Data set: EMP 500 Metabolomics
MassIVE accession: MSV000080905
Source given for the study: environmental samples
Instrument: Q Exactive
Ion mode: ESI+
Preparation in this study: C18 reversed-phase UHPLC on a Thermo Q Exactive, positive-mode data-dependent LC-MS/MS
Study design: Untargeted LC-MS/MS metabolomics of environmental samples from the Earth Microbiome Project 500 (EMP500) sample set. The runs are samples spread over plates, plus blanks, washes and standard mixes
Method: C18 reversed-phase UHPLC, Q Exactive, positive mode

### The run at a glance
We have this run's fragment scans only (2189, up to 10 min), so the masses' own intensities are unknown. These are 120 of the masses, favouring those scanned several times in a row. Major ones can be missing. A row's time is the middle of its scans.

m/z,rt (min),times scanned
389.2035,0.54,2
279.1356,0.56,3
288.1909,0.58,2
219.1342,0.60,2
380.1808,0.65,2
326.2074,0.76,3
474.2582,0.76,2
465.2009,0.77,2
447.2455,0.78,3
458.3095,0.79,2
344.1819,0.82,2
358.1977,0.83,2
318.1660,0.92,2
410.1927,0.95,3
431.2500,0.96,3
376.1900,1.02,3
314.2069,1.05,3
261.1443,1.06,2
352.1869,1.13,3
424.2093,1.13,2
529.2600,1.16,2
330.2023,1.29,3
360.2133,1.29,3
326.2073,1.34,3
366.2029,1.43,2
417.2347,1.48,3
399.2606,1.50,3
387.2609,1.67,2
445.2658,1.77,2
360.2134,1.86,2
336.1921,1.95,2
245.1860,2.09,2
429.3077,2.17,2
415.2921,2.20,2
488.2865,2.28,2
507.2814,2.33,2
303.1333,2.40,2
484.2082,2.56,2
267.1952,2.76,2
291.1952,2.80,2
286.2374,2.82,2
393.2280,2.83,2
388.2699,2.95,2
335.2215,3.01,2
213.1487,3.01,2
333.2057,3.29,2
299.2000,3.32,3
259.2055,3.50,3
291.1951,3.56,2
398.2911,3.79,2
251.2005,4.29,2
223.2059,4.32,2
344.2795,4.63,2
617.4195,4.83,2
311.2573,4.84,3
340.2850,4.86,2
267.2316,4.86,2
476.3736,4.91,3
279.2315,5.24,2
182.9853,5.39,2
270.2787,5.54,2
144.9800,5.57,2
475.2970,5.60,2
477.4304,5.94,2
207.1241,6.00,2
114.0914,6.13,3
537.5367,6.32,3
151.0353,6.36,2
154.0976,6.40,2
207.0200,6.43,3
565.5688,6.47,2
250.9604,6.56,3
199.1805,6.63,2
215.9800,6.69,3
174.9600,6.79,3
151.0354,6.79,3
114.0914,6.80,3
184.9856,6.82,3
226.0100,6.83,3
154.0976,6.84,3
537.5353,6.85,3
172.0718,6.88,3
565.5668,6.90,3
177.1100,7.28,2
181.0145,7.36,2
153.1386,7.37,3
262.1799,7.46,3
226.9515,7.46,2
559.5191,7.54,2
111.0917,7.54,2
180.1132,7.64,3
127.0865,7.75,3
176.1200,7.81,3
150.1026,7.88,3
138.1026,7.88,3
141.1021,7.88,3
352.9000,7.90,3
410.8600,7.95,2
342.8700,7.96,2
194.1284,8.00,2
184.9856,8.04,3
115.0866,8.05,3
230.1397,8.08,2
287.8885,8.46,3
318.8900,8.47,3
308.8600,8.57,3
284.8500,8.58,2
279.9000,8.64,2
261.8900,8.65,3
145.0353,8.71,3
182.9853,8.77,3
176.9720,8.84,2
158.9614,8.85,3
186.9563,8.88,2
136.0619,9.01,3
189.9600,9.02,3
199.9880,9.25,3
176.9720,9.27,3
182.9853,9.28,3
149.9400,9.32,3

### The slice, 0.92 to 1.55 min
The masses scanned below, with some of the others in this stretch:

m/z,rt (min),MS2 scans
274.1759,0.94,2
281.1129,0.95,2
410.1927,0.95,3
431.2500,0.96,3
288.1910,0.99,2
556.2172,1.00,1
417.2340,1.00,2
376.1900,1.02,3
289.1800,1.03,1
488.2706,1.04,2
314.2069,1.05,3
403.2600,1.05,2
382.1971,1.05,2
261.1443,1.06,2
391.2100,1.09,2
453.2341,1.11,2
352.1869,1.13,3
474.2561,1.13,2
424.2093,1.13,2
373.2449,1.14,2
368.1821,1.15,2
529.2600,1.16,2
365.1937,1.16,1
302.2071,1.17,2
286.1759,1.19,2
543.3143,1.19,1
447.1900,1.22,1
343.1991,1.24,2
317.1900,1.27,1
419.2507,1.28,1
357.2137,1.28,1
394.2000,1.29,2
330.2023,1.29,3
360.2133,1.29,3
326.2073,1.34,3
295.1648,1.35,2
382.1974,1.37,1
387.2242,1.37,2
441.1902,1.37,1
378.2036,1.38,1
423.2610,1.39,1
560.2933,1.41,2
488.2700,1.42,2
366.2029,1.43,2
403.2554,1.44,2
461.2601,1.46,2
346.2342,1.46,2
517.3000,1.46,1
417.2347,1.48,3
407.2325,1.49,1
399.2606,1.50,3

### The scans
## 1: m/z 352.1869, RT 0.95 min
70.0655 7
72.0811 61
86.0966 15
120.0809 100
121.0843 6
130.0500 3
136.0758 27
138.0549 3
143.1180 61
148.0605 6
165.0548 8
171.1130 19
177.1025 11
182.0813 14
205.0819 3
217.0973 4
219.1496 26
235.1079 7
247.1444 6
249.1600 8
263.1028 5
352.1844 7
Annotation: C17H26N3O5+; most likely C17H25N3O5 as [M+H]+. No structure assigned. Estimated probability 0.98.
Candidates for C17H25N3O5 [M+H]+, with the chance of each: Val-Ala-Tyr, CC(NC(=O)C(N)C(C)C)C(=O)NC(Cc1ccc(O)cc1)C(=O)O, p=16%; none of these, p=84%
Peak formulas, by exact mass: 70.0655 C4H8N+; 72.0811 C4H10N+; 86.0966 C5H12N+; 120.0809 C8H10N+; 136.0758 C8H10NO+; 143.1180 C7H15N2O+; 148.0605 C5H10NO4+; 165.0548 C9H9O3+; 171.1130 C8H15N2O2+; 177.1025 C10H13N2O+; 182.0813 C9H12NO3+; 217.0973 C12H13N2O2+; 219.1496 C13H19N2O+; 235.1079 C12H15N2O3+; 247.1444 C14H19N2O2+; 249.1600 C14H21N2O2+; 263.1028 C13H15N2O4+ (loss of C4H11NO); 352.1844 C17H26N3O5+ (precursor)

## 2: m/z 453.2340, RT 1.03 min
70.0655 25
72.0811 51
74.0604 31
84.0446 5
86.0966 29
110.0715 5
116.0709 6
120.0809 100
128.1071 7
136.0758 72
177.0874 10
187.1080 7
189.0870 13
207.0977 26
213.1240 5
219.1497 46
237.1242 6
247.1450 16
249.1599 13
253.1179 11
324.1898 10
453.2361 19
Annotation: C21H33N4O7+; most likely C21H32N4O7 as [M+H]+. No structure assigned. Estimated probability 0.98.
Candidates for C21H32N4O7 [M+H]+, with the chance of each: CC(C)C(NC(=O)C(N)Cc1ccccc1)C(=O)NC(C(=O)NC(CO)C(=O)O)C(C)O (in silico), p=13%; CC(C)C(NC(=O)C(N)Cc1ccccc1)C(=O)NC(CO)C(=O)NC(C(=O)O)C(C)O (in silico), p=3%; none of these, p=84%
Peak formulas, by exact mass: 70.0655 C4H8N+; 72.0811 C4H10N+; 74.0604 C3H8NO+; 84.0446 C4H6NO+; 86.0966 C5H12N+; 110.0715 C5H8N3+; 116.0709 C5H10NO2+; 120.0809 C8H10N+; 128.1071 C7H14NO+; 136.0758 C8H10NO+; 177.0874 C6H13N2O4+; 187.1080 C8H15N2O3+; 189.0870 C7H13N2O4+; 207.0977 C7H15N2O5+; 213.1240 C10H17N2O3+; 219.1497 C13H19N2O+; 237.1242 C12H17N2O3+; 247.1450 C14H19N2O2+; 249.1599 C14H21N2O2+; 253.1179 C12H17N2O4+; 453.2361 C21H33N4O7+ (precursor)

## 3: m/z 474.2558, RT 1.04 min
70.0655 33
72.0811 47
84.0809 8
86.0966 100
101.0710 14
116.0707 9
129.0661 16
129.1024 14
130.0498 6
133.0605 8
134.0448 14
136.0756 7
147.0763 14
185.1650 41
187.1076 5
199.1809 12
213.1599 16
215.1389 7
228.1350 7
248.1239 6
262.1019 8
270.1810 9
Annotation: Best ion formula, uncertain: C20H36N5O8+. This scan alone may not settle the call. Estimated probability 0.71.
Peak formulas, by exact mass: 70.0655 C4H8N+; 72.0811 C4H10N+; 84.0809 C5H10N+; 86.0966 C5H12N+; 101.0710 C4H9N2O+; 116.0707 C5H10NO2+; 129.0661 C5H9N2O2+; 129.1024 C6H13N2O+; 130.0498 C5H8NO3+; 133.0605 C4H9N2O3+; 134.0448 C4H8NO4+; 136.0756 C8H10NO+; 147.0763 C5H11N2O3+; 185.1650 C10H21N2O+; 187.1076 C8H15N2O3+; 199.1809 C11H23N2O+; 213.1599 C11H21N2O2+; 215.1389 C10H19N2O3+; 228.1350 C10H18N3O3+; 248.1239 C9H18N3O5+; 270.1810 C13H24N3O3+

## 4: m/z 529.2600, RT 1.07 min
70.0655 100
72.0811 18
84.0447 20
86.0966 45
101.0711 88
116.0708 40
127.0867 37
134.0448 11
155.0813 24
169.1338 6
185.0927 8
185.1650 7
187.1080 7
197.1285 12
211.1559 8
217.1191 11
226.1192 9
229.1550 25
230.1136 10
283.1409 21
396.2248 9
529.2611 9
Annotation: Tentative formulas, best first: C21H41N2O13+ 0.08. Fragments with one fitting formula: 116.0708 C5H10NO2+, 101.0711 C4H9N2O+, 86.0966 C5H12N+, 84.0447 C4H6NO+, 72.0811 C4H10N+, 70.0655 C4H8N+.

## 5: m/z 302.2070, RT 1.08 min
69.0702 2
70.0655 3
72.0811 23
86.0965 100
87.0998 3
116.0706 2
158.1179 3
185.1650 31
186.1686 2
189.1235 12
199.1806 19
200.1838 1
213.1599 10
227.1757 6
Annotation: Tentatively Ile-Val-Ala, CCC(C)C(N)C(=O)NC(C(=O)NC(C)C(=O)O)C(C)C or a related isomer (C14H27N3O4, [M+H]+). Estimated probability 0.51.
Candidates for C14H27N3O4 [M+H]+, with the chance of each: Ile-Val-Ala, CCC(C)C(N)C(=O)NC(C(=O)NC(C)C(=O)O)C(C)C, p=24%; Val-Ile-Ala, CCC(C)C(NC(=O)C(N)C(C)C)C(=O)NC(C)C(=O)O, p=4%; Leu-Val-Ala, CC(C)CC(N)C(=O)NC(C(=O)NC(C)C(=O)O)C(C)C, p=3%; none of these, p=69%
Peak formulas, by exact mass: 72.0811 C4H10N+; 86.0965 C5H12N+; 185.1650 C10H21N2O+; 189.1235 C8H17N2O3+; 199.1806 C11H23N2O+; 213.1599 C11H21N2O2+ (loss of C3H7NO2); 227.1757 C12H23N2O2+ (loss of C2H5NO2)

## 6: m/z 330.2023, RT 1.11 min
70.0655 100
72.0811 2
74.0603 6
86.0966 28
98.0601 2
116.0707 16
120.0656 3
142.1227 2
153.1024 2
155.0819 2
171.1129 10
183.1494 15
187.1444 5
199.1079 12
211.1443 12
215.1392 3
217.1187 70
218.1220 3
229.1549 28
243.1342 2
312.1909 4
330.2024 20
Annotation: Tentatively Ile-Pro-Thr, CCC(C)C(N)C(=O)N1CCCC1C(=O)NC(C(=O)O)C(C)O or a related isomer (C15H27N3O5, [M+H]+). Estimated probability 0.59. Class: Carboxylic acids and derivatives.
Peak formulas, by exact mass: 70.0655 C4H8N+; 74.0603 C3H8NO+; 86.0966 C5H12N+; 116.0707 C5H10NO2+; 171.1129 C8H15N2O2+; 183.1494 C10H19N2O+; 187.1444 C9H19N2O2+; 199.1079 C9H15N2O3+; 211.1443 C11H19N2O2+; 217.1187 C9H17N2O4+; 229.1549 C11H21N2O3+; 330.2024 C15H28N3O5+ (precursor)

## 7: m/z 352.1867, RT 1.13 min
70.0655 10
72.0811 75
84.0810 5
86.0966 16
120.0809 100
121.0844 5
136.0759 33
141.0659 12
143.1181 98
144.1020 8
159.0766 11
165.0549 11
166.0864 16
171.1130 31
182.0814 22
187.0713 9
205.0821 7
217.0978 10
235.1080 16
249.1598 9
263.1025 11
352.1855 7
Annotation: C17H26N3O5+; most likely C17H25N3O5 as [M+H]+. No structure assigned. Estimated probability 0.71.
Peak formulas, by exact mass: 70.0655 C4H8N+; 72.0811 C4H10N+; 84.0810 C5H10N+; 86.0966 C5H12N+; 120.0809 C8H10N+; 136.0759 C8H10NO+; 141.0659 C6H9N2O2+; 143.1181 C7H15N2O+; 144.1020 C7H14NO2+; 159.0766 C6H11N2O3+; 165.0549 C9H9O3+; 166.0864 C9H12NO2+; 171.1130 C8H15N2O2+; 182.0814 C9H12NO3+; 187.0713 C7H11N2O4+; 205.0821 C7H13N2O5+; 217.0978 C12H13N2O2+; 235.1080 C12H15N2O3+; 249.1598 C14H21N2O2+; 263.1025 C13H15N2O4+ (loss of C4H11NO); 352.1855 C17H26N3O5+ (precursor)

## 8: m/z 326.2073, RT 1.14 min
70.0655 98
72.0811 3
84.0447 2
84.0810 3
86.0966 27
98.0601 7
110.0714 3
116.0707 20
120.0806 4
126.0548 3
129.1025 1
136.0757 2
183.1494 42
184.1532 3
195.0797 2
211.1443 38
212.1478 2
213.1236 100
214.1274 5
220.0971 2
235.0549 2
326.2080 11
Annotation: Tentatively Ile-Pro-Pro, CCC(C)C(N)C(=O)N1CCCC1C(=O)N1CCCC1C(=O)O or a related isomer (C16H27N3O4, [M+H]+). Estimated probability 0.57. Class: Polypeptides.
Peak formulas, by exact mass: 70.0655 C4H8N+; 86.0966 C5H12N+; 98.0601 C5H8NO+; 116.0707 C5H10NO2+; 183.1494 C10H19N2O+; 211.1443 C11H19N2O2+; 213.1236 C10H17N2O3+; 326.2080 C16H28N3O4+ (precursor)

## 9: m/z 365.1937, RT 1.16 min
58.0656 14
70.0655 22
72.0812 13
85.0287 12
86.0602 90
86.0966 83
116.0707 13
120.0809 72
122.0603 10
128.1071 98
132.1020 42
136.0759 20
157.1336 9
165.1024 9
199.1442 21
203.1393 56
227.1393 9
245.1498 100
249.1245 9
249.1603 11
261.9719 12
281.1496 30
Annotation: C15H29N2O8+; most likely C15H28N2O8 as [M+H]+. No structure assigned. Estimated probability 0.93. Class: Carboxylic acids and derivatives.
Peak formulas, by exact mass: 58.0656 C3H8N+; 70.0655 C4H8N+; 72.0812 C4H10N+; 85.0287 C4H5O2+; 86.0602 C4H8NO+; 86.0966 C5H12N+; 116.0707 C5H10NO2+; 120.0809 C8H10N+; 122.0603 C7H8NO+; 128.1071 C7H14NO+; 132.1020 C6H14NO2+; 136.0759 C8H10NO+; 157.1336 C8H17N2O+; 165.1024 C9H13N2O+; 199.1442 C10H19N2O2+; 203.1393 C9H19N2O3+; 227.1393 C11H19N2O3+; 245.1498 C11H21N2O4+; 249.1245 C13H17N2O3+; 249.1603 C14H21N2O2+; 281.1496 C14H21N2O4+

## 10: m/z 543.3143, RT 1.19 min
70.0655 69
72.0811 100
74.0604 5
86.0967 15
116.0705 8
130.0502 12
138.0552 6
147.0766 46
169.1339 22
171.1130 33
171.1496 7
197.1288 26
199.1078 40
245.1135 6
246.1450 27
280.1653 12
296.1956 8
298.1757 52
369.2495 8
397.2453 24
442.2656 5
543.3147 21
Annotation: Best ion formula, uncertain: C24H43N6O8+. Estimated probability 0.60.
Candidates for C24H42N6O8 [M+H]+, with the chance of each: CCCC(N)C(=O)N1CCCC1C(=O)NC(C(=O)NC(CC(N)=O)C(=O)NC(C(=O)O)C(C)CC)C(C)O (in silico), p=5%; CC(C)C(N)C(=O)NC(C(=O)NC(C(=O)N1CCCC1C(=O)NC(CCC(N)=O)C(=O)O)C(C)C)C(C)O, p=5%; CCC(C)C(NC(=O)C(CO)NC(=O)C(N)C(C)C)C(=O)N1CCCC1C(=O)NC(CCC(N)=O)C(=O)O, p=4%; none of these, p=86%
Peak formulas, by exact mass: 70.0655 C4H8N+; 72.0811 C4H10N+; 74.0604 C3H8NO+; 86.0967 C5H12N+; 116.0705 C5H10NO2+; 130.0502 C5H8NO3+; 138.0552 C7H8NO2+; 147.0766 C5H11N2O3+; 169.1339 C9H17N2O+; 171.1130 C8H15N2O2+; 171.1496 C9H19N2O+; 197.1288 C10H17N2O2+; 199.1078 C9H15N2O3+; 246.1450 C10H20N3O4+; 280.1653 C14H22N3O3+; 298.1757 C14H24N3O4+; 397.2453 C19H33N4O5+; 442.2656 C20H36N5O6+; 543.3147 C24H43N6O8+ (precursor)

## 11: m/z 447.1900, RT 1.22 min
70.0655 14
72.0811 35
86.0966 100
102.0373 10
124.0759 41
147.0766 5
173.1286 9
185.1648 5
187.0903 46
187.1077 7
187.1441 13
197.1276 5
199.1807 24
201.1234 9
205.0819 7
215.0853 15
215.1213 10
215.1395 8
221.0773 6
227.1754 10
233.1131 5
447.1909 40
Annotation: Fragments with one fitting formula: 86.0966 C5H12N+, 72.0811 C4H10N+, 70.0655 C4H8N+.

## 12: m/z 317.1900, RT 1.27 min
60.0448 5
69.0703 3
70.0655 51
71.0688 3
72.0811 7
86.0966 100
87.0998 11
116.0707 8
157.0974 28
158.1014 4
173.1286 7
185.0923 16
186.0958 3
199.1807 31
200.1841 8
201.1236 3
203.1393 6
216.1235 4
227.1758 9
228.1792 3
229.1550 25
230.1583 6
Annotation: Tentative formulas, best first: C15H29N2O3S+ 0.19. Fragments with one fitting formula: 116.0707 C5H10NO2+, 86.0966 C5H12N+, 72.0811 C4H10N+, 70.0655 C4H8N+, 60.0448 C2H6NO+.

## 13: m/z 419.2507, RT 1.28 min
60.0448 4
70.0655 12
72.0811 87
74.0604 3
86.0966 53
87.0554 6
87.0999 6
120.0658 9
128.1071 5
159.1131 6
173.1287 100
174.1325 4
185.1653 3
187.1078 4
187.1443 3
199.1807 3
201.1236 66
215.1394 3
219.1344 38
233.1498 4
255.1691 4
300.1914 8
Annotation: C18H35N4O7+; most likely C18H34N4O7 as [M+H]+. No structure assigned. Estimated probability 0.97.
Peak formulas, by exact mass: 60.0448 C2H6NO+; 70.0655 C4H8N+; 72.0811 C4H10N+; 86.0966 C5H12N+; 87.0554 C3H7N2O+; 120.0658 C4H10NO3+; 128.1071 C7H14NO+; 159.1131 C7H15N2O2+; 173.1287 C8H17N2O2+; 187.1078 C8H15N2O3+; 201.1236 C9H17N2O3+; 219.1344 C9H19N2O4+; 300.1914 C14H26N3O4+

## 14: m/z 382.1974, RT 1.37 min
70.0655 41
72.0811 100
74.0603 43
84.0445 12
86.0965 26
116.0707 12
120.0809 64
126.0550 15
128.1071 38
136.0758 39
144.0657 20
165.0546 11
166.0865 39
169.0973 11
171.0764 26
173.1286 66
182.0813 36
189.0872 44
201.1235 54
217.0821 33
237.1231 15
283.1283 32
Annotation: Tentative formulas, best first: C18H28N3O6+ 0.26. Fragments with one fitting formula: 171.0764 C7H11N2O3+, 144.0657 C6H10NO3+, 120.0809 C8H10N+, 116.0707 C5H10NO2+, 86.0965 C5H12N+, 84.0445 C4H6NO+, 74.0603 C3H8NO+, 72.0811 C4H10N+, 70.0655 C4H8N+.

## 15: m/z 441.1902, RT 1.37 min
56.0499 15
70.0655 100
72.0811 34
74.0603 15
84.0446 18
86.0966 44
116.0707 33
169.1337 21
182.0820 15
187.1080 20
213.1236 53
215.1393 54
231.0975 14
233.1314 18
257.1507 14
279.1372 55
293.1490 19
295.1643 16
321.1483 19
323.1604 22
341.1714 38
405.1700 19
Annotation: Precursor loses 2 H2O to 405.1700, C6H10O5 to 279.1372. Fragments with one fitting formula: 116.0707 C5H10NO2+, 86.0966 C5H12N+, 84.0446 C4H6NO+, 74.0603 C3H8NO+, 72.0811 C4H10N+, 70.0655 C4H8N+, 56.0499 C3H6N+.

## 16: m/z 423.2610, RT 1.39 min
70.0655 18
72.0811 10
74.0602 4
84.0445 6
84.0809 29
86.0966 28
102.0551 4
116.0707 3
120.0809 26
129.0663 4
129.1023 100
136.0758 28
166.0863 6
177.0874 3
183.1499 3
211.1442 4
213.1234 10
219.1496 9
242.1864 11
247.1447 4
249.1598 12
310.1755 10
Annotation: Tentatively Lys-Leu-Tyr, CC(C)CC(NC(=O)C(N)CCCCN)C(=O)NC(Cc1ccc(O)cc1)C(=O)O or a related isomer (C21H34N4O5, [M+H]+). Estimated probability 0.52.
Candidates for C21H34N4O5 [M+H]+, with the chance of each: Lys-Leu-Tyr, CC(C)CC(NC(=O)C(N)CCCCN)C(=O)NC(Cc1ccc(O)cc1)C(=O)O, p=12%; Lys-Ile-Tyr, CCC(C)C(NC(=O)C(N)CCCCN)C(=O)NC(Cc1ccc(O)cc1)C(=O)O, p=12%; Leu-Lys-Tyr, CC(C)CC(N)C(=O)NC(CCCCN)C(=O)NC(Cc1ccc(O)cc1)C(=O)O, p=11%; none of these, p=65%
Peak formulas, by exact mass: 70.0655 C4H8N+; 72.0811 C4H10N+; 84.0445 C4H6NO+; 84.0809 C5H10N+; 86.0966 C5H12N+; 120.0809 C8H10N+; 129.1023 C6H13N2O+; 136.0758 C8H10NO+; 166.0863 C9H12NO2+; 213.1234 C10H17N2O3+; 219.1496 C13H19N2O+; 242.1864 C12H24N3O2+; 249.1598 C14H21N2O2+; 310.1755 C15H24N3O4+

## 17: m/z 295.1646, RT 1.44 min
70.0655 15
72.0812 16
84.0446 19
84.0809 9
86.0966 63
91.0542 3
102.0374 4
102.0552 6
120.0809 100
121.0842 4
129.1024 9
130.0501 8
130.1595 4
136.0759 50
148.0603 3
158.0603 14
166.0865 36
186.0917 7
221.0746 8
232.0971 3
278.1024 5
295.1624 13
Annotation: [M+H]+ of C15H22N2O4; probably H-Tyr-Leu-OH, CC(C)CC(NC(=O)C(N)Cc1ccc(O)cc1)C(=O)O or a near isomer. Estimated probability 0.75.
Peak formulas, by exact mass: 70.0655 C4H8N+; 72.0812 C4H10N+; 84.0446 C4H6NO+; 84.0809 C5H10N+; 86.0966 C5H12N+; 102.0552 C4H8NO2+; 120.0809 C8H10N+; 129.1024 C6H13N2O+; 130.0501 C5H8NO3+; 136.0759 C8H10NO+; 158.0603 C10H8NO+; 166.0865 C9H12NO2+; 186.0917 C12H12NO+; 295.1624 C15H23N2O4+ (precursor)

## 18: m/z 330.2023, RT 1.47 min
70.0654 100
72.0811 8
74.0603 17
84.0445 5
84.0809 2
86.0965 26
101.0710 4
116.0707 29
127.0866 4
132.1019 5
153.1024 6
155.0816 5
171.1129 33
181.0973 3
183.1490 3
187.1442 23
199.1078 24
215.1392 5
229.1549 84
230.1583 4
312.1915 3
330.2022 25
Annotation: C15H28N3O5+; most likely C15H27N3O5 as [M+H]+. No structure assigned. Estimated probability 0.98. Class: Carboxylic acids and derivatives.
Candidates for C15H27N3O5 [M+H]+, with the chance of each: Thr-Pro-Ile, CCC(C)C(NC(=O)C1CCCN1C(=O)C(N)C(C)O)C(=O)O, p=27%; Thr-Pro-Leu, CC(C)CC(NC(=O)C1CCCN1C(=O)C(N)C(C)O)C(=O)O, p=15%; none of these, p=58%
Peak formulas, by exact mass: 70.0654 C4H8N+; 72.0811 C4H10N+; 74.0603 C3H8NO+; 84.0445 C4H6NO+; 86.0965 C5H12N+; 116.0707 C5H10NO2+; 132.1019 C6H14NO2+; 153.1024 C8H13N2O+; 155.0816 C7H11N2O2+; 171.1129 C8H15N2O2+; 187.1442 C9H19N2O2+; 199.1078 C9H15N2O3+; 215.1392 C10H19N2O3+; 229.1549 C11H21N2O3+; 330.2022 C15H28N3O5+ (precursor)

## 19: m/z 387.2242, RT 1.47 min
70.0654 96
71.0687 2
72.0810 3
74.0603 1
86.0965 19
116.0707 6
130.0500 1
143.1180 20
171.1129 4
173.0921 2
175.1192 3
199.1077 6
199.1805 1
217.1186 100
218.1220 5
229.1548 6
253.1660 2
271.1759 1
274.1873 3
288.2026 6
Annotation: C17H31N4O6+; most likely C17H30N4O6 as [M+H]+. No structure assigned. Estimated probability 0.99. Class: Polypeptides.
Candidates for C17H30N4O6 [M+H]+, with the chance of each: CCC(C)C(NC(=O)CN)C(=O)N1CCCC1C(=O)NC(C(=O)O)C(C)O (in silico), p=6%; CC(C)CC(NC(=O)CN)C(=O)N1CCCC1C(=O)NC(C(=O)O)C(C)O (in silico), p=4%; none of these, p=90%
Peak formulas, by exact mass: 70.0654 C4H8N+; 86.0965 C5H12N+; 116.0707 C5H10NO2+; 143.1180 C7H15N2O+; 171.1129 C8H15N2O2+; 199.1077 C9H15N2O3+; 217.1186 C9H17N2O4+; 229.1548 C11H21N2O3+

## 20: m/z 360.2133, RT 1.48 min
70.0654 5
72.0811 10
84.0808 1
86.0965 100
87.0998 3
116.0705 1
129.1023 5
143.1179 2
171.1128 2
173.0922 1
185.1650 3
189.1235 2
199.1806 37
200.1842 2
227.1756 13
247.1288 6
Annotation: C16H30N3O6+; most likely C16H29N3O6 as [M+H]+. No structure assigned. Estimated probability 0.99.
Candidates for C16H29N3O6 [M+H]+, with the chance of each: Ile-Ile-Asp, CCC(C)C(N)C(=O)NC(C(=O)NC(CC(=O)O)C(=O)O)C(C)CC, p=11%; Ile-Leu-Asp, CCC(C)C(N)C(=O)NC(CC(C)C)C(=O)NC(CC(=O)O)C(=O)O, p=9%; Leu-Ile-Asp, CCC(C)C(NC(=O)C(N)CC(C)C)C(=O)NC(CC(=O)O)C(=O)O, p=8%; Leu-Leu-Asp, CC(C)CC(N)C(=O)NC(CC(C)C)C(=O)NC(CC(=O)O)C(=O)O, p=6%; none of these, p=66%
Peak formulas, by exact mass: 70.0654 C4H8N+; 72.0811 C4H10N+; 86.0965 C5H12N+; 129.1023 C6H13N2O+; 199.1806 C11H23N2O+; 227.1756 C12H23N2O2+; 247.1288 C10H19N2O5+

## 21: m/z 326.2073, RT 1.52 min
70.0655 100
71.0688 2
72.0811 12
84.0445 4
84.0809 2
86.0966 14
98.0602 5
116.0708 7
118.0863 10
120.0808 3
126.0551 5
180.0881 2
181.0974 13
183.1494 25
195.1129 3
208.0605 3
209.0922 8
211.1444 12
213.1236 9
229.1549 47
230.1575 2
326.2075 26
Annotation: C16H28N3O4+; most likely C16H27N3O4 as [M+H]+. No structure assigned. Estimated probability 0.95.
Candidates for C16H27N3O4 [M+H]+, with the chance of each: Pro-Ile-Pro, CCC(C)C(NC(=O)C1CCCN1)C(=O)N1CCCC1C(=O)O, p=15%; Ile-Pro-Pro, CCC(C)C(N)C(=O)N1CCCC1C(=O)N1CCCC1C(=O)O, p=8%; Pro-Leu-Pro, CC(C)CC(NC(=O)C1CCCN1)C(=O)N1CCCC1C(=O)O, p=7%; none of these, p=70%
Peak formulas, by exact mass: 70.0655 C4H8N+; 72.0811 C4H10N+; 86.0966 C5H12N+; 98.0602 C5H8NO+; 116.0708 C5H10NO2+; 118.0863 C5H12NO2+; 126.0551 C6H8NO2+; 181.0974 C9H13N2O2+; 183.1494 C10H19N2O+; 209.0922 C10H13N2O3+; 211.1444 C11H19N2O2+; 213.1236 C10H17N2O3+; 229.1549 C11H21N2O3+ (loss of C5H7NO); 326.2075 C16H28N3O4+ (precursor)

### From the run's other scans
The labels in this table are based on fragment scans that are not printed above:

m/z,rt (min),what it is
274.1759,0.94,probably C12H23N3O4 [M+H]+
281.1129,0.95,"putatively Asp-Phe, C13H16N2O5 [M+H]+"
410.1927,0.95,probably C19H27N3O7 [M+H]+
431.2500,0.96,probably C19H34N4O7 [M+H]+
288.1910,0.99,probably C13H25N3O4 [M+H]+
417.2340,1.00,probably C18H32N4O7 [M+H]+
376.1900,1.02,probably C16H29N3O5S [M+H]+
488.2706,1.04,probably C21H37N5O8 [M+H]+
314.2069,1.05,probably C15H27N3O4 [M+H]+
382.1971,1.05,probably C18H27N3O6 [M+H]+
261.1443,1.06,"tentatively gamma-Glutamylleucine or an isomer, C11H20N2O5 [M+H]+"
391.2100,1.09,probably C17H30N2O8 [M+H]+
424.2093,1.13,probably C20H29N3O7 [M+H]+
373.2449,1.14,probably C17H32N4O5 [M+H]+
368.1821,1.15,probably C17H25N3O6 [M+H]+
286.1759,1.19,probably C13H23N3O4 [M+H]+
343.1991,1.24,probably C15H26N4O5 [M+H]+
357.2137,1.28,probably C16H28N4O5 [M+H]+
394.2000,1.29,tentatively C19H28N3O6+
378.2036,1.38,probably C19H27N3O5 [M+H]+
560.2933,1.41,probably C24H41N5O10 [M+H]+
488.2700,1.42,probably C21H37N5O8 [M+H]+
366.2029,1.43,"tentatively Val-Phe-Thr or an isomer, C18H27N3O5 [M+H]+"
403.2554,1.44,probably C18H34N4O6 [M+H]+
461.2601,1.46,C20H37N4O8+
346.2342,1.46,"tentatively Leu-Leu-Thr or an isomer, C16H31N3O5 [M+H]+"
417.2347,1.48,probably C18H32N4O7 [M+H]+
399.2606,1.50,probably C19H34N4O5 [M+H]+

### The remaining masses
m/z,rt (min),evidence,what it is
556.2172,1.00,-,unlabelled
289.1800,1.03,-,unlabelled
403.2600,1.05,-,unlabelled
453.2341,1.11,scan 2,probably C21H32N4O7 [M+H]+
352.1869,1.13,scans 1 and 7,probably C17H25N3O5 [M+H]+
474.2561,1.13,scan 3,tentatively C20H36N5O8+
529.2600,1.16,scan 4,unlabelled
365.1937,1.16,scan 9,probably C15H28N2O8 [M+H]+
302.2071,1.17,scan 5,"tentatively Ile-Val-Ala or an isomer, C14H27N3O4 [M+H]+"
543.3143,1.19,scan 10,tentatively C24H43N6O8+
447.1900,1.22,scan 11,unlabelled
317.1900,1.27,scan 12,unlabelled
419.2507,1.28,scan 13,probably C18H34N4O7 [M+H]+
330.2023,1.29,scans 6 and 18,"tentatively Ile-Pro-Thr or an isomer, C15H27N3O5 [M+H]+"
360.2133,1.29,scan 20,probably C16H29N3O6 [M+H]+
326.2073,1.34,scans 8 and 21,"tentatively Ile-Pro-Pro or an isomer, C16H27N3O4 [M+H]+"
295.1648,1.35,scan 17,"likely H-Tyr-Leu-OH or an isomer, C15H22N2O4 [M+H]+"
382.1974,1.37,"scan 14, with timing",probably [M+Na]+ of the molecule that gives 360.2133 (C16H29N3O6)
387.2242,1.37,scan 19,probably C17H30N4O6 [M+H]+
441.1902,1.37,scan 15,unlabelled
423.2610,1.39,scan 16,"tentatively Lys-Leu-Tyr or an isomer, C21H34N4O5 [M+H]+"
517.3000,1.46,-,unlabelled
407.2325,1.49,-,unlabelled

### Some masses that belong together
- At 1.29 min, 2 masses probably come from one molecule, C16H29N3O6: 360.2133 [M+H]+ and 382.1974 [M+Na]+.